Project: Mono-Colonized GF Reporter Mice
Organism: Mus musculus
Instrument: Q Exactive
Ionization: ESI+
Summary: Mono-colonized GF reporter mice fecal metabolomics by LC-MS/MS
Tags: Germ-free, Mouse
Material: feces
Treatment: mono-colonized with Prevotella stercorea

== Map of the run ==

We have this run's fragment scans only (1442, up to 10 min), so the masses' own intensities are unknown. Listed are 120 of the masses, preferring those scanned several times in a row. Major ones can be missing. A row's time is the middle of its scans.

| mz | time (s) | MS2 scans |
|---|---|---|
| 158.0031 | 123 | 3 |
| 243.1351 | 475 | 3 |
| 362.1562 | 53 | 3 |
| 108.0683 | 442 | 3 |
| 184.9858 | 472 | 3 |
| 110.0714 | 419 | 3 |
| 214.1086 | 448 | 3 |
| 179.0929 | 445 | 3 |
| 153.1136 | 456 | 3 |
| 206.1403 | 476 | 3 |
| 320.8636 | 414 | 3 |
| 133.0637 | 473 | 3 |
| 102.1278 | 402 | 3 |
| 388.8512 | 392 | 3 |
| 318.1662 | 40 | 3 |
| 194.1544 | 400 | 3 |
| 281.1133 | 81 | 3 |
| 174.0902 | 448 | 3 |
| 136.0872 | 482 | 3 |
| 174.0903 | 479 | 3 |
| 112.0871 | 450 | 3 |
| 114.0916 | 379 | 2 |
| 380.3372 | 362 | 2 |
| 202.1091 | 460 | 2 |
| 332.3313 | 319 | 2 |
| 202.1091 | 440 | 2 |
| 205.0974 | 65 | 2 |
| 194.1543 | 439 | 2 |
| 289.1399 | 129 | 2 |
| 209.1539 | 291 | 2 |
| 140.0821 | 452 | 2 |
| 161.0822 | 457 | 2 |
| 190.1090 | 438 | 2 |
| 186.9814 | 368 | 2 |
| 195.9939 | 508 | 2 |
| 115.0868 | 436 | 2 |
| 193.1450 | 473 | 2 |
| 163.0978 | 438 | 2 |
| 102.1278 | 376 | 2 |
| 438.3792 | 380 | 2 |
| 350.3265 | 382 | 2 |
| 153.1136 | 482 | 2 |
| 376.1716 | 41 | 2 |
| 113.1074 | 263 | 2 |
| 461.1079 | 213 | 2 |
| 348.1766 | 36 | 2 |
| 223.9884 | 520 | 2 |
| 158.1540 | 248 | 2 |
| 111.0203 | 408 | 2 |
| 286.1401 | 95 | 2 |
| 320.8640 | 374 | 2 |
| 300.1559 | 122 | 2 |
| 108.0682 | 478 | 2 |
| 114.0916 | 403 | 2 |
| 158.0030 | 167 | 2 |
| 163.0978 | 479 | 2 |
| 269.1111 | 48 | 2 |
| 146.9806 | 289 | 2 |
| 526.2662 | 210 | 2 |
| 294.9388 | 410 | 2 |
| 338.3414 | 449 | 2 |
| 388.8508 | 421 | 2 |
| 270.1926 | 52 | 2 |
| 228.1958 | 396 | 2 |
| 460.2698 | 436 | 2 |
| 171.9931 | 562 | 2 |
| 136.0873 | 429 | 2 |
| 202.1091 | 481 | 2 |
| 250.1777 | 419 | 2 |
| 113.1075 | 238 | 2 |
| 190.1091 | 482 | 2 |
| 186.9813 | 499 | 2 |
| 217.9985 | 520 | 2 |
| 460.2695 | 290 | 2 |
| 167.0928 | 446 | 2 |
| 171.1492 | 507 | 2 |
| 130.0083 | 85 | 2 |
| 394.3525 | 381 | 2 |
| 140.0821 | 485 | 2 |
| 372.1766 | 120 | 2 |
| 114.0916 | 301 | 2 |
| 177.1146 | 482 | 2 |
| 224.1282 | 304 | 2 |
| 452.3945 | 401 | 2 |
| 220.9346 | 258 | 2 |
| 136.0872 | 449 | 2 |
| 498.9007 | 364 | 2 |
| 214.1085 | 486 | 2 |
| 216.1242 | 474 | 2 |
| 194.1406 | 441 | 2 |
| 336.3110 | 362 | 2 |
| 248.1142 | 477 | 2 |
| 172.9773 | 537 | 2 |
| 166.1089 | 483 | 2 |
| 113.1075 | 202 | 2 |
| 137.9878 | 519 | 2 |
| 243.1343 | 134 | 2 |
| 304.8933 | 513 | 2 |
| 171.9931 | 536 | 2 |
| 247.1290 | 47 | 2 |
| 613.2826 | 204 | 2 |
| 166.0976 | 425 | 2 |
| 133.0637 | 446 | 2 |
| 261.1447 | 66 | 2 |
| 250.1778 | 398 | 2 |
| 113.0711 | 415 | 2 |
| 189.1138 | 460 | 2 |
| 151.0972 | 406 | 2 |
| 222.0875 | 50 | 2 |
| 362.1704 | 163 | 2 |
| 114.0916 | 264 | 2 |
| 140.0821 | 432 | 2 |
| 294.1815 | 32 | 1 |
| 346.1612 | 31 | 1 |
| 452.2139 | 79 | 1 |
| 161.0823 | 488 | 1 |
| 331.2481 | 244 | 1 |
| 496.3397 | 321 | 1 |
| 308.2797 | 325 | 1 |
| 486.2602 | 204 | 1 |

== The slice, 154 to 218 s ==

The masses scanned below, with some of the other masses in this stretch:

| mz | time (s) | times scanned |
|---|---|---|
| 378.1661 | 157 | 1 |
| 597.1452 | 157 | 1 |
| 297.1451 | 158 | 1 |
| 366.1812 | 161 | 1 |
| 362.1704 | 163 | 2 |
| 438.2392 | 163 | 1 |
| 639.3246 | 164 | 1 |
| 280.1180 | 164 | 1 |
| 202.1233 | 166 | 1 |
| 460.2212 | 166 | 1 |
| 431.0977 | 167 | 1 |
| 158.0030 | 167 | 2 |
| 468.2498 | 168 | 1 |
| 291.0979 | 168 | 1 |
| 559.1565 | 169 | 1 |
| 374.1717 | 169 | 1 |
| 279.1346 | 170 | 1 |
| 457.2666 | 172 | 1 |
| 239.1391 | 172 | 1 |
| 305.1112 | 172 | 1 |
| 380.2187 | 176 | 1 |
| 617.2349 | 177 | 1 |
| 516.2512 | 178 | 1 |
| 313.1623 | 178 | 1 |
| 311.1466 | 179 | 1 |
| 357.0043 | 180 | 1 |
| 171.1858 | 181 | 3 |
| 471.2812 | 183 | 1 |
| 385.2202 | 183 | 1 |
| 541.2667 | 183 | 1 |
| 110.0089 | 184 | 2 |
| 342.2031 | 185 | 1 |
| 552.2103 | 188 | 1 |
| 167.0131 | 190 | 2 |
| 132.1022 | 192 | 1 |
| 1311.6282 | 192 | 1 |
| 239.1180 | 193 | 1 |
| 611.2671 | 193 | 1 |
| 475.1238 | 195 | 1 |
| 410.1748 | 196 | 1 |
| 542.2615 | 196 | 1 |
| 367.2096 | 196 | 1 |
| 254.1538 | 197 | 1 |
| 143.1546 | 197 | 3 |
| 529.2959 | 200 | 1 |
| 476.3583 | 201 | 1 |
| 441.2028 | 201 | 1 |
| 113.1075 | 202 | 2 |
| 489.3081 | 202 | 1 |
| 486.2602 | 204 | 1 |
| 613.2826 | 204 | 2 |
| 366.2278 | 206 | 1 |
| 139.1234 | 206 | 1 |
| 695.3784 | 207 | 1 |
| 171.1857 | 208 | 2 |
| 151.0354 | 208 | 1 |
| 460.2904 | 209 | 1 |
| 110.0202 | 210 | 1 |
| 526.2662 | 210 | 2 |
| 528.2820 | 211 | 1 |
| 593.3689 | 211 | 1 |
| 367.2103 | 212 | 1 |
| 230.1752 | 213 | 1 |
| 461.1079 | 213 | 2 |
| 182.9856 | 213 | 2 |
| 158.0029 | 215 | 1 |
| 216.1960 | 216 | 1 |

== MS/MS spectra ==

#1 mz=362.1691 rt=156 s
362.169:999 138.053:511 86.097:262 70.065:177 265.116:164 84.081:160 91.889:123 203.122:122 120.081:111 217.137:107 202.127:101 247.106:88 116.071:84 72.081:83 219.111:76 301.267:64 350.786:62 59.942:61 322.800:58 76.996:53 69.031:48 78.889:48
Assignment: Fragments: 138.053 C5H9NNaO2+, 86.097 C5H12N+. Tentative composition C16H25N3NaO5+.
Ranked candidates for C16H25N3O5 [M+Na]+: CCC(C)C(NC(=O)C1CCC(=O)N1)C(=O)N1CCCC1C(=O)O: 9%; CC(C)CC(NC(=O)C1CCC(=O)N1)C(=O)N1CCCC1C(=O)O: 5%; C=CC(=O)NCC(=O)NC(C(=O)N1CCCC1C(=O)O)C(C)CC (in silico): 3%; none of these: 83%

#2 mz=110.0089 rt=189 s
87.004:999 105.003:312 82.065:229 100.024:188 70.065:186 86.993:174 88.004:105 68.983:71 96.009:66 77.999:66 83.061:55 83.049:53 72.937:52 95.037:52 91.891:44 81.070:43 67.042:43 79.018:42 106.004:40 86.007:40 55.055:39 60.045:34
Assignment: Probably not a sample metabolite as such: magnesium adduct ion, MgC3H4NO2+.

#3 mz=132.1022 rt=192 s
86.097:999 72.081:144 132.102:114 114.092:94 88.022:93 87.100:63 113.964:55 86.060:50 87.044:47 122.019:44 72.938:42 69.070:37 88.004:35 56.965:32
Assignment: [M+H]+ of C6H13NO2; a weak lead is Leucine, CC(C)CC(N)C(=O)O or something close to it.

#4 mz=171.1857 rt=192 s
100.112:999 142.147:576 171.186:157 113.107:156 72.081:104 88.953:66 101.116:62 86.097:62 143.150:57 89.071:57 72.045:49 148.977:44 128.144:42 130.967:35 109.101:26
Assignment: Peaks explained: 113.107 C6H13N2+, 100.112 C6H14N+, 86.097 C5H12N+, 72.081 C4H10N+. C10H23N2+; most likely C10H22N2 as [M+H]+. No structure assigned.
Ranked candidates for C10H22N2 [M+H]+: N,N,N',N'-tetraethylethene-1,2-diamine, CCN(C=CN(CC)CC)CC: 17%; none of these: 83%

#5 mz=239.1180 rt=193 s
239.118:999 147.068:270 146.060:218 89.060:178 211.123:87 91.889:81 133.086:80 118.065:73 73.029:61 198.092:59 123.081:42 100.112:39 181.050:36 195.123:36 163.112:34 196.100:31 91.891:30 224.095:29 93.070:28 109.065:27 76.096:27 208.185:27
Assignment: C15H15N2O+; most likely C15H14N2O as [M+H]+. No structure assigned. This scan alone may not settle the call.

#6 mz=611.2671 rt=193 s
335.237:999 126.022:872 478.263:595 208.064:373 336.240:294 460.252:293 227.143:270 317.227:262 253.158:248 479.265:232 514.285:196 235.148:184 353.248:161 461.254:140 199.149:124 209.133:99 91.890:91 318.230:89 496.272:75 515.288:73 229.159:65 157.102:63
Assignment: Fragment formulas: 514.285 C26H44NO7S+, 229.159 C16H21O+, 227.143 C16H19O+, 208.064 C7H14NO4S+, 199.149 C15H19+, 126.022 C2H8NO3S+. C26H47N2O10S2+; most likely C26H43NO10S2 as [M+NH4]+. No structure assigned.

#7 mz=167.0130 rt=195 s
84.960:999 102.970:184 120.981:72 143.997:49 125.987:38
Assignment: Likely inorganic or metal-containing ion.

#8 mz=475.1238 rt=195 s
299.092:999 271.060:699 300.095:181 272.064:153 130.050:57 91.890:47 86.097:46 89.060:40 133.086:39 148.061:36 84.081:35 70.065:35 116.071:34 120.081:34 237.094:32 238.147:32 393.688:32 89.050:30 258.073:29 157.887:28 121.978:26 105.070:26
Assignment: Peaks explained: 299.092 C17H15O5+, 271.060 C15H11O5+. C23H23O11+; most likely C23H22O11 as [M+H]+. No structure assigned.
Ranked candidates for C23H22O11 [M+H]+: CCOc1ccc(-c2cc(=O)c3c(O)cc(OC4OC(C(=O)O)C(O)C(O)C4O)cc3o2)cc1 (in silico): 9%; CCOc1cc(O)c2c(=O)cc(-c3ccc(OC4OC(C(=O)O)C(O)C(O)C4O)cc3)oc2c1 (in silico): 8%; none of these: 83%

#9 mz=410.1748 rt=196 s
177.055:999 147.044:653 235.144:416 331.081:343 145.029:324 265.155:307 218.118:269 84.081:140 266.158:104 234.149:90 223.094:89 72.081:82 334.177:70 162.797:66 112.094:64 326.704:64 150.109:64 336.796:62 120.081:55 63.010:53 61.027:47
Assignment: C19H28N3O5S+; most likely C19H27N3O5S as [M+H]+. No structure assigned. This scan alone may not settle the call.

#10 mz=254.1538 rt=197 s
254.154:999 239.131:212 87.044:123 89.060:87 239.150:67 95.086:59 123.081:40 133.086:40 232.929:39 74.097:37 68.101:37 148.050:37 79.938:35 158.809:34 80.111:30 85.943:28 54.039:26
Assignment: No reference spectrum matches. Formula: undetermined. Fragments with one fitting formula: 133.086 C6H13O3+, 123.081 C8H11O+, 95.086 C7H11+, 89.060 C4H9O2+, 74.097 C4H12N+. Possible markers: 133.086 (polyethylene glycol unit), 89.060 (polyethylene glycol unit).

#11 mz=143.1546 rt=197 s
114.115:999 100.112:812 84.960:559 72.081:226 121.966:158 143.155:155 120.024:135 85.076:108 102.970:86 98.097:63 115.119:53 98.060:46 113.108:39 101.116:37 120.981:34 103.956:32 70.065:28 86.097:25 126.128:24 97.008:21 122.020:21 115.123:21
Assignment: Assigned ions: 100.112 C6H14N+, 98.097 C6H12N+, 85.076 C4H9N2+, 72.081 C4H10N+. C8H19N2+; most likely C8H18N2 as [M+H]+. No structure assigned.

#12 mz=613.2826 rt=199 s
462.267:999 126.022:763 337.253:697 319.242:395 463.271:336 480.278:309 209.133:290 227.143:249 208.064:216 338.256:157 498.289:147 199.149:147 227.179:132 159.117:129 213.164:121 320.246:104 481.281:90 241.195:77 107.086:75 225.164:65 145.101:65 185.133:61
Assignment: Peaks explained: 227.179 C17H23+, 227.143 C16H19O+, 208.064 C7H14NO4S+, 199.149 C15H19+, 159.117 C12H15+, 126.022 C2H8NO3S+. [M+NH4]+ of C26H45NO10S2; a weak lead is 3-Sulfocholyltaurine, CC(CCC(=O)NCCS(=O)(=O)O)C1CCC2C3C(O)CC4CC(OS(=O)(=O)O)CCC4(C)C3CC(O)C12C or something close to it.
Ranked candidates for C26H45NO10S2 [M+NH4]+: 3-Sulfocholyltaurine, CC(CCC(=O)NCCS(=O)(=O)O)C1CCC2C3C(O)CC4CC(OS(=O)(=O)O)CCC4(C)C3CC(O)C12C: 36%; CC(CCC(=O)NCCS(=O)(=O)O)C1CCC2C3C(OS(=O)(=O)O)CC4CC(O)CCC4(C)C3CC(O)C12C: 10%; none of these: 54%

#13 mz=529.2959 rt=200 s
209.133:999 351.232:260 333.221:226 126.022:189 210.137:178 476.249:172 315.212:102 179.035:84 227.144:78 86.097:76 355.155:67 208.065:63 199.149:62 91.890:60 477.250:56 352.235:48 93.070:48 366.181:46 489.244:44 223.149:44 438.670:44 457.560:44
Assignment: Fragment formulas: 476.249 C26H38NO5S+, 227.144 C16H19O+, 179.035 C9H7O4+, 126.022 C2H8NO3S+. Tentative composition C26H45N2O7S+.
Ranked candidates for C26H41NO7S [M+NH4]+: CC(CCC(=O)NCCS(=O)(=O)O)C1CCC2C3C(=O)CC4CC(=O)CCC4(C)C3CC(O)C12C (in silico): 11%; none of these: 89%

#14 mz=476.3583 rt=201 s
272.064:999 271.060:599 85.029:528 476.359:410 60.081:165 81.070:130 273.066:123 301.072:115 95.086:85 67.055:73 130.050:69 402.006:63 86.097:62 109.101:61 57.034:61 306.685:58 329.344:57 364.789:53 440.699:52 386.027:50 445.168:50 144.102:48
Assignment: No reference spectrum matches. Formula: undetermined. Fragments with one fitting formula: 95.086 C7H11+, 85.029 C4H5O2+, 81.070 C6H9+, 67.055 C5H7+, 60.081 C3H10N+. Possible markers: 85.029 (the acylcarnitine marker).

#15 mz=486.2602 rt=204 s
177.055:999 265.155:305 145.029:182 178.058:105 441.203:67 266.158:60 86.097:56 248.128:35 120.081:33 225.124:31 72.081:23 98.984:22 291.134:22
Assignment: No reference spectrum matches. Candidate ion formulas, none certain: C26H36N3O6+, score 0.36. Fragments with one fitting formula: 86.097 C5H12N+.

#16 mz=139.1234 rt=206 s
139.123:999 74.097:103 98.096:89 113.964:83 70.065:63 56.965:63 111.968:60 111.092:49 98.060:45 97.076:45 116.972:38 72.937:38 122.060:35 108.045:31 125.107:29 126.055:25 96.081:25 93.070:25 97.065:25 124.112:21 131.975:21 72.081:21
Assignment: Tentative composition C8H15N2+. This scan alone may not settle the call.

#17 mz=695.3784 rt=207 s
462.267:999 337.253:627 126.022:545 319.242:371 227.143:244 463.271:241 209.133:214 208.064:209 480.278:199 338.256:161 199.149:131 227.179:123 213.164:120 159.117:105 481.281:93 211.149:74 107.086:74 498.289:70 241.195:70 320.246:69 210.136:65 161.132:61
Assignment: Assigned ions: 227.143 C16H19O+, 208.064 C7H14NO4S+, 126.022 C2H8NO3S+. [M+NH4]+ of C32H55NO12S; a weak lead is CC(CCC(=O)NCCS(=O)(=O)O)C1CCC2C3C(O)CC4CC(OC5OC(CO)C(O)C(O)C5O)CCC4(C)C3CC(O)C12C or something close to it.
Ranked candidates for C32H55NO12S [M+NH4]+: CC(CCC(=O)NCCS(=O)(=O)O)C1CCC2C3C(O)CC4CC(OC5OC(CO)C(O)C(O)C5O)CCC4(C)C3CC(O)C12C: 17%; none of these: 83%

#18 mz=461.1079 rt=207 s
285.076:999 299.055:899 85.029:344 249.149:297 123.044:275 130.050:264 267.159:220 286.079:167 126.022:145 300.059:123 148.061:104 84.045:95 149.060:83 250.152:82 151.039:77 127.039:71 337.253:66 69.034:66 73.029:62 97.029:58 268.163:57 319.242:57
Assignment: Peaks explained: 299.055 C16H11O6+, 285.076 C16H13O5+, 123.044 C7H7O2+, 85.029 C4H5O2+. C22H21O11+; most likely C22H20O11 as [M+H]+. No structure assigned.

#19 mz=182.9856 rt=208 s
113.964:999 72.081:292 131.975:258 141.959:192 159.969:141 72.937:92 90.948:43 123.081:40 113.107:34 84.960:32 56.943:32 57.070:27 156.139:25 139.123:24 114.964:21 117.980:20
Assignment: Probably not a sample metabolite as such: iron adduct ion, FeC5H7N2O2+.

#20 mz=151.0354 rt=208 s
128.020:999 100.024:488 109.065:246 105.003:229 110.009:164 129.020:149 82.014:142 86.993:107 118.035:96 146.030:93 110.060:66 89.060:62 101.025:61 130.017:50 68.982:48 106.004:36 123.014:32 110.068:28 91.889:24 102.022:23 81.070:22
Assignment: Probably not a sample metabolite as such: magnesium adduct ion, MgC5H7N2O2+.

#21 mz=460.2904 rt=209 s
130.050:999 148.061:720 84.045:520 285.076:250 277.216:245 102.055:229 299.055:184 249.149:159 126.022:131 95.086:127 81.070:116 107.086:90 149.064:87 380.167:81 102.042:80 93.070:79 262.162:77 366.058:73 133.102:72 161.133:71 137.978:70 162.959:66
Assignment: Assigned product ions: 277.216 C18H29O2+, 148.061 C5H10NO4+, 130.050 C5H8NO3+, 84.045 C4H6NO+. C23H42NO8+; most likely C23H41NO8 as [M+H]+. No structure assigned.
Ranked candidates for C23H41NO8 [M+H]+: O=C(O)CCCCCCCC(O)CCCCCCCCC(=O)NC(CCC(=O)O)C(=O)O (in silico): 13%; none of these: 87%

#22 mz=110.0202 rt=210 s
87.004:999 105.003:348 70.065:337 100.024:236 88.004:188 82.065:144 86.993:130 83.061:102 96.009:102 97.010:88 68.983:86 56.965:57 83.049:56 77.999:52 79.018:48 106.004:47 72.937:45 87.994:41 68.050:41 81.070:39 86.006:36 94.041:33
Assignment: Likely inorganic or metal-containing ion.

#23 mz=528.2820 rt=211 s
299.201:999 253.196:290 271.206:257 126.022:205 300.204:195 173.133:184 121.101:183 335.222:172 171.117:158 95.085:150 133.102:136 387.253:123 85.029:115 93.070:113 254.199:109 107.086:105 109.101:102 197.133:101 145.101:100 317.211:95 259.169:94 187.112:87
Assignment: Assigned ions: 299.201 C20H27O2+, 271.206 C19H27O+, 253.196 C19H25+. C26H42NO10+; most likely C26H38O10 as [M+NH4]+. No structure assigned.

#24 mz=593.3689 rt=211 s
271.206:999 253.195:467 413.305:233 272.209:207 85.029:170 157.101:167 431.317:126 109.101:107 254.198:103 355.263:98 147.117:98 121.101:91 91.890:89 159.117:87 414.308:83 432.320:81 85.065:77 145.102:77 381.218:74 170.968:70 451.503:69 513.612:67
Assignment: Composition C33H53O9+; not identified further. This scan alone may not settle the call.

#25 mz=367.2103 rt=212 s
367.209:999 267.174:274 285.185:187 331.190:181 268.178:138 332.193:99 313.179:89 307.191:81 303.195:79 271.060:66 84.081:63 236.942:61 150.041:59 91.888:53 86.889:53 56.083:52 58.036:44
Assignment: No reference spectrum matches. Formula: undetermined. Mass differences fit 2 H2O to 331.190, 3 H2O to 313.179, CH2O2 + H2O to 303.195. Fragments with one fitting formula: 84.081 C5H10N+. Possible markers: 84.081 (lysine or pipecolate immonium).

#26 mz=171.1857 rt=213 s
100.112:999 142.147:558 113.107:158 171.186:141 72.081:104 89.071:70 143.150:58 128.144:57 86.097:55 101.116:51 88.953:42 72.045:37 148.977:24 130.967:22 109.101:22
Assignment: Assigned ions: 113.107 C6H13N2+, 100.112 C6H14N+, 72.081 C4H10N+. C10H23N2+; most likely C10H22N2 as [M+H]+. No structure assigned.
Ranked candidates for C10H22N2 [M+H]+: N,N,N',N'-tetraethylethene-1,2-diamine, CCN(C=CN(CC)CC)CC: 17%; none of these: 83%

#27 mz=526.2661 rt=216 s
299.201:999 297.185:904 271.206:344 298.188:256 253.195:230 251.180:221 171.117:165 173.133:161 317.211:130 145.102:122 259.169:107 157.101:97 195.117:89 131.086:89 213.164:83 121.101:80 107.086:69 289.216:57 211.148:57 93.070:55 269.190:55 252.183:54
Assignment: Peaks explained: 299.201 C20H27O2+, 297.185 C20H25O2+, 271.206 C19H27O+, 253.195 C19H25+, 251.180 C19H23+, 171.117 C13H15+. Tentative composition C26H40NO10+.

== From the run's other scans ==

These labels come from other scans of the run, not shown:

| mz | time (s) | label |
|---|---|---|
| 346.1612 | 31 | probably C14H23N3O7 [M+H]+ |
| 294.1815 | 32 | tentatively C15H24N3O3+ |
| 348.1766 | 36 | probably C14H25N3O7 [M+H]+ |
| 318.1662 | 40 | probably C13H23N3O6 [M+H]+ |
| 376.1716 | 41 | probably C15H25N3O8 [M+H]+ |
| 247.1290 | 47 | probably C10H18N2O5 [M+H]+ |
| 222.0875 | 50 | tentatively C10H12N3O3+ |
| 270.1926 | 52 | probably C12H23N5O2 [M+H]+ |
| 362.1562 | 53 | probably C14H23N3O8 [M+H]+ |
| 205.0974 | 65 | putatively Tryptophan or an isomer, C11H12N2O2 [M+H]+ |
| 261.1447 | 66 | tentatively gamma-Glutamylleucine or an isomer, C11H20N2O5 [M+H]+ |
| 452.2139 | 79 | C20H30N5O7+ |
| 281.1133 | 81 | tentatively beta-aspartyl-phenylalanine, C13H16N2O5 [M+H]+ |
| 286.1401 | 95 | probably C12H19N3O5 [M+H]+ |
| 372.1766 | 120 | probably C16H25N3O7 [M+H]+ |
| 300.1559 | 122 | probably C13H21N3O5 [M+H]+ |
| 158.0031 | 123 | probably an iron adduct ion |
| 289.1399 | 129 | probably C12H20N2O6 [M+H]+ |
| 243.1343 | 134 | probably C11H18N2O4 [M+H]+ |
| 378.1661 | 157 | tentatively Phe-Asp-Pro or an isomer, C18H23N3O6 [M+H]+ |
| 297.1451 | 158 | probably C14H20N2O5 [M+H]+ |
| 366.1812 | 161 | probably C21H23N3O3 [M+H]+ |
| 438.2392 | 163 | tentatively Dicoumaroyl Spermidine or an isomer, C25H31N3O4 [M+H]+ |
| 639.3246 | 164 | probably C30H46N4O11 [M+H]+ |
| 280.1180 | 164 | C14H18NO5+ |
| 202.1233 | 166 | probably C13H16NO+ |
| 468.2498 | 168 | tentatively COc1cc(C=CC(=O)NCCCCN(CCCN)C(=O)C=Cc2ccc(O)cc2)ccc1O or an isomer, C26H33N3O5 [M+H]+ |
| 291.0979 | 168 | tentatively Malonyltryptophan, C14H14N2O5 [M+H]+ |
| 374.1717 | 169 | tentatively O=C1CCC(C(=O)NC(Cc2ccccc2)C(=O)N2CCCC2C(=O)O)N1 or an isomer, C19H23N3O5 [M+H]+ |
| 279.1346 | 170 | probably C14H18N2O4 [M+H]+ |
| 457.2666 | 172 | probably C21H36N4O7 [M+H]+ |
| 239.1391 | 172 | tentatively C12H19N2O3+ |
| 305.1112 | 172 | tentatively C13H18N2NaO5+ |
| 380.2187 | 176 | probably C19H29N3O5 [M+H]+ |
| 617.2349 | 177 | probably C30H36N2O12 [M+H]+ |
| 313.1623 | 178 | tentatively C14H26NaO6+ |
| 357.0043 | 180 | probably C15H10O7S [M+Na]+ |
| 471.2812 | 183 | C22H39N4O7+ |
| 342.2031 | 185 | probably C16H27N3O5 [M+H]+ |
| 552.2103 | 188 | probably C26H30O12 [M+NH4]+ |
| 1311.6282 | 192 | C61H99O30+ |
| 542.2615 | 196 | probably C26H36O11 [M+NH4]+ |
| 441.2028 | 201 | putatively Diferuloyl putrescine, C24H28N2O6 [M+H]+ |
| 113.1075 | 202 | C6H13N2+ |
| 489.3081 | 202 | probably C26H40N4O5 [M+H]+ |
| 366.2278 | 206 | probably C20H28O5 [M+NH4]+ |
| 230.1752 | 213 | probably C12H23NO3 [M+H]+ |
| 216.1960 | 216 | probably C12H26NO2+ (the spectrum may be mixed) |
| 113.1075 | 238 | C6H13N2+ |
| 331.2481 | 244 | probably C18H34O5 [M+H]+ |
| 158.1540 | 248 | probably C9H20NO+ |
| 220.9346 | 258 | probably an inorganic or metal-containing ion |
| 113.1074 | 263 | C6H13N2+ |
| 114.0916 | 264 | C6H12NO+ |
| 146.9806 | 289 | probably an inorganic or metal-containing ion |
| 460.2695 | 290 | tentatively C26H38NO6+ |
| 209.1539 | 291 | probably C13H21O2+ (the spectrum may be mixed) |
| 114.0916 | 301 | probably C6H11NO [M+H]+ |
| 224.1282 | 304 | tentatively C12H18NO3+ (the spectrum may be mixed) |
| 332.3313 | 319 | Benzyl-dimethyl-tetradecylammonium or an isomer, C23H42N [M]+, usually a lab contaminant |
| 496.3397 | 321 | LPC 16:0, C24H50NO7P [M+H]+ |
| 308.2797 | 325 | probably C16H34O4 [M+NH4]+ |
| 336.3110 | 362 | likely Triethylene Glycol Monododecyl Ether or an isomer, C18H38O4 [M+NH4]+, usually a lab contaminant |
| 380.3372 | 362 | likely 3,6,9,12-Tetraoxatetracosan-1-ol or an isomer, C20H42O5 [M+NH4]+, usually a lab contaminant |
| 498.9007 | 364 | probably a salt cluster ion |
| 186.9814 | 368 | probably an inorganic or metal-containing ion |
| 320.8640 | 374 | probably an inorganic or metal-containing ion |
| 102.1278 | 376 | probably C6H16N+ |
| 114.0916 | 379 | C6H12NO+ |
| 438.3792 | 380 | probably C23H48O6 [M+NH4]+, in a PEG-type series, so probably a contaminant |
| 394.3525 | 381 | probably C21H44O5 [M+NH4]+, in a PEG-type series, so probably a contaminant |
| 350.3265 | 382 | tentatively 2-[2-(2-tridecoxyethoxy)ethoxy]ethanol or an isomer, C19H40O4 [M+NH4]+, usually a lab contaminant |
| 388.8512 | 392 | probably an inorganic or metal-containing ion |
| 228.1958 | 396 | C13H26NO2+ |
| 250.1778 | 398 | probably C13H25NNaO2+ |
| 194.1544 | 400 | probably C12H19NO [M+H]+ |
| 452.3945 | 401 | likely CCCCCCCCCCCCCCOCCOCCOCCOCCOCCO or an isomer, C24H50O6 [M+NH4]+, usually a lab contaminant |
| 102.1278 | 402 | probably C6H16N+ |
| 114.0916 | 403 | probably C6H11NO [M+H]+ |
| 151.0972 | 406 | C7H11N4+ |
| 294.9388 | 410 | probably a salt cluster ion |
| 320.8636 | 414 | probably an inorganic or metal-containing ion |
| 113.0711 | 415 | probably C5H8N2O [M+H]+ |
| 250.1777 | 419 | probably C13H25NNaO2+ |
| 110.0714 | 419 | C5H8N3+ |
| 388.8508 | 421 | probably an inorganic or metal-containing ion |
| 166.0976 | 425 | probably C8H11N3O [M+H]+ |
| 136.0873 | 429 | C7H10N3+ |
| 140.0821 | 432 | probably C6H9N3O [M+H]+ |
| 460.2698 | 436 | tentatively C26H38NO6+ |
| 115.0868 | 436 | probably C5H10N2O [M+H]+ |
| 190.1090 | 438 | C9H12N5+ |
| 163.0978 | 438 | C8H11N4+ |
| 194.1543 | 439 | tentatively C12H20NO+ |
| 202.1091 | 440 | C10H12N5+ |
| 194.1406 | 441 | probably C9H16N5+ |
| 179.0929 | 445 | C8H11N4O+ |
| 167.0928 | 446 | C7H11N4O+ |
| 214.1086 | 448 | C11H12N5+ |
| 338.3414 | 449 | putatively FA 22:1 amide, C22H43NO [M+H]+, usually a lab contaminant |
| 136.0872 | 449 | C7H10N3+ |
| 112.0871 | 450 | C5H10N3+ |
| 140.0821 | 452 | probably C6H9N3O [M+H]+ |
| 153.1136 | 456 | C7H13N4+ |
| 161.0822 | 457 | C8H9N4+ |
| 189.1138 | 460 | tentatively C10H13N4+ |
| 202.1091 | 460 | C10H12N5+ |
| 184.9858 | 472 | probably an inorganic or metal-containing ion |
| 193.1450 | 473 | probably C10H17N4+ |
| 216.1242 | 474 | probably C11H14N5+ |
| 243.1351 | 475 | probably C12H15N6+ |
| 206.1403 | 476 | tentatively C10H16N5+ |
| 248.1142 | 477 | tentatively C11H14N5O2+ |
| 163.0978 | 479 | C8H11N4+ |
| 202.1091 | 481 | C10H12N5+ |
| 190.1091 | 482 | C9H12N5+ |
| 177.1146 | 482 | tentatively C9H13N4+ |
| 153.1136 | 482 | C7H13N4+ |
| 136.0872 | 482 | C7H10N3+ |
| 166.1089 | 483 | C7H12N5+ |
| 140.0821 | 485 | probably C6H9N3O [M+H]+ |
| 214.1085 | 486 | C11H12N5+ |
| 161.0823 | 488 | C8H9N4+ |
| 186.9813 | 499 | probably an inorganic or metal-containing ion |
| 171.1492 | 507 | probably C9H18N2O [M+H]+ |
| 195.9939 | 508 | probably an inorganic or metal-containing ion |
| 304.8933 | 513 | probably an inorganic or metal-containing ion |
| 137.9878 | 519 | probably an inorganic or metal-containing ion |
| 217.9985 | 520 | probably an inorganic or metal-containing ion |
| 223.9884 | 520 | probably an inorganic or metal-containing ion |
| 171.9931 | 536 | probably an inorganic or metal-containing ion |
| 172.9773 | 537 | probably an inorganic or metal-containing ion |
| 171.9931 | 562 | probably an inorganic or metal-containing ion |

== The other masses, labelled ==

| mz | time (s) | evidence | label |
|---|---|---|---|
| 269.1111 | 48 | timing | probably [M+Na]+ of the molecule that gives 247.1290 (C10H18N2O5) |
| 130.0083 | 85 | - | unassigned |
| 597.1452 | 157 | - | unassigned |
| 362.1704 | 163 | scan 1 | tentatively C16H25N3NaO5+ |
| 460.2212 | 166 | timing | probably [M+Na]+ of the molecule that gives 438.2392 (tentatively Dicoumaroyl Spermidine or an isomer) |
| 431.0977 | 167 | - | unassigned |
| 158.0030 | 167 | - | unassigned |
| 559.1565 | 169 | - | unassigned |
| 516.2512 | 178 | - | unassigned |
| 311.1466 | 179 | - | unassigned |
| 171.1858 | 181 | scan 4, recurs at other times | probably C10H22N2 [M+H]+ (perhaps background, or a peak's tail) |
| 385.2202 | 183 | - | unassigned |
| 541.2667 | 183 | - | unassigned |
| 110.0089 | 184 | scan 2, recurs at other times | probably a magnesium adduct ion (perhaps background, or a peak's tail) |
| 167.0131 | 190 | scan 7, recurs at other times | probably an inorganic or metal-containing ion (perhaps background, or a peak's tail) |
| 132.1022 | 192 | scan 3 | tentatively Leucine or an isomer, C6H13NO2 [M+H]+ |
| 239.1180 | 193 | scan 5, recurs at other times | probably C15H14N2O [M+H]+ (perhaps background, or a peak's tail) |
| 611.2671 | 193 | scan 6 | probably C26H43NO10S2 [M+NH4]+ |
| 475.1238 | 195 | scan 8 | probably C23H22O11 [M+H]+ |
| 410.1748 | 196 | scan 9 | probably C19H27N3O5S [M+H]+ |
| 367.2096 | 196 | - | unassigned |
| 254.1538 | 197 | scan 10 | unassigned |
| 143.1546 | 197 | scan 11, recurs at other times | probably C8H18N2 [M+H]+ (perhaps background, or a peak's tail) |
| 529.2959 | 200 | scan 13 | tentatively C26H45N2O7S+ |
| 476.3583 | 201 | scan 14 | unassigned |
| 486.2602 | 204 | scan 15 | unassigned |
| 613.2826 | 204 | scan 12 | tentatively 3-Sulfocholyltaurine or an isomer, C26H45NO10S2 [M+NH4]+ |
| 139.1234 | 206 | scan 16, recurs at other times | tentatively C8H15N2+ (perhaps background, or a peak's tail) |
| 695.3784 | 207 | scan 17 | tentatively CC(CCC(=O)NCCS(=O)(=O)O)C1CCC2C3C(O)CC4CC(OC5OC(CO)C(O)C(O)C5O)CCC4(C)C3CC(O)C12C or an isomer, C32H55NO12S [M+NH4]+ |
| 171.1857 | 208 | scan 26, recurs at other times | probably C10H22N2 [M+H]+ (perhaps background, or a peak's tail) |
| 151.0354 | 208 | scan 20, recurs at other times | probably a magnesium adduct ion (perhaps background, or a peak's tail) |
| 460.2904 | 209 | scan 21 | probably C23H41NO8 [M+H]+ |
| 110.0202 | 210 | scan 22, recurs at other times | probably an inorganic or metal-containing ion (perhaps background, or a peak's tail) |
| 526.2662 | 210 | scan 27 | tentatively C26H40NO10+ |
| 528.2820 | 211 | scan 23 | probably C26H38O10 [M+NH4]+ |
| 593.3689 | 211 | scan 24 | probably C33H53O9+ |
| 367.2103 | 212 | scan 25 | unassigned |
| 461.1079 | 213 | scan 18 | probably C22H20O11 [M+H]+ |
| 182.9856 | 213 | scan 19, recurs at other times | probably an iron adduct ion (perhaps background, or a peak's tail) |
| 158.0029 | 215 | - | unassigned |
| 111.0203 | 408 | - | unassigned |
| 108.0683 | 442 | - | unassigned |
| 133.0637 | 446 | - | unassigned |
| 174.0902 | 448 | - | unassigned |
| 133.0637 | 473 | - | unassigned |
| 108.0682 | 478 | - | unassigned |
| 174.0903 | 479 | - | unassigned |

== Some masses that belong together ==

- At 47 s, 2 masses probably come from one molecule, C10H18N2O5: 247.1290 [M+H]+ and 269.1111 [M+Na]+.
- At 163 s, 2 masses probably come from one molecule, tentatively Dicoumaroyl Spermidine or an isomer (C25H31N3O4): 438.2392 [M+H]+ and 460.2212 [M+Na]+.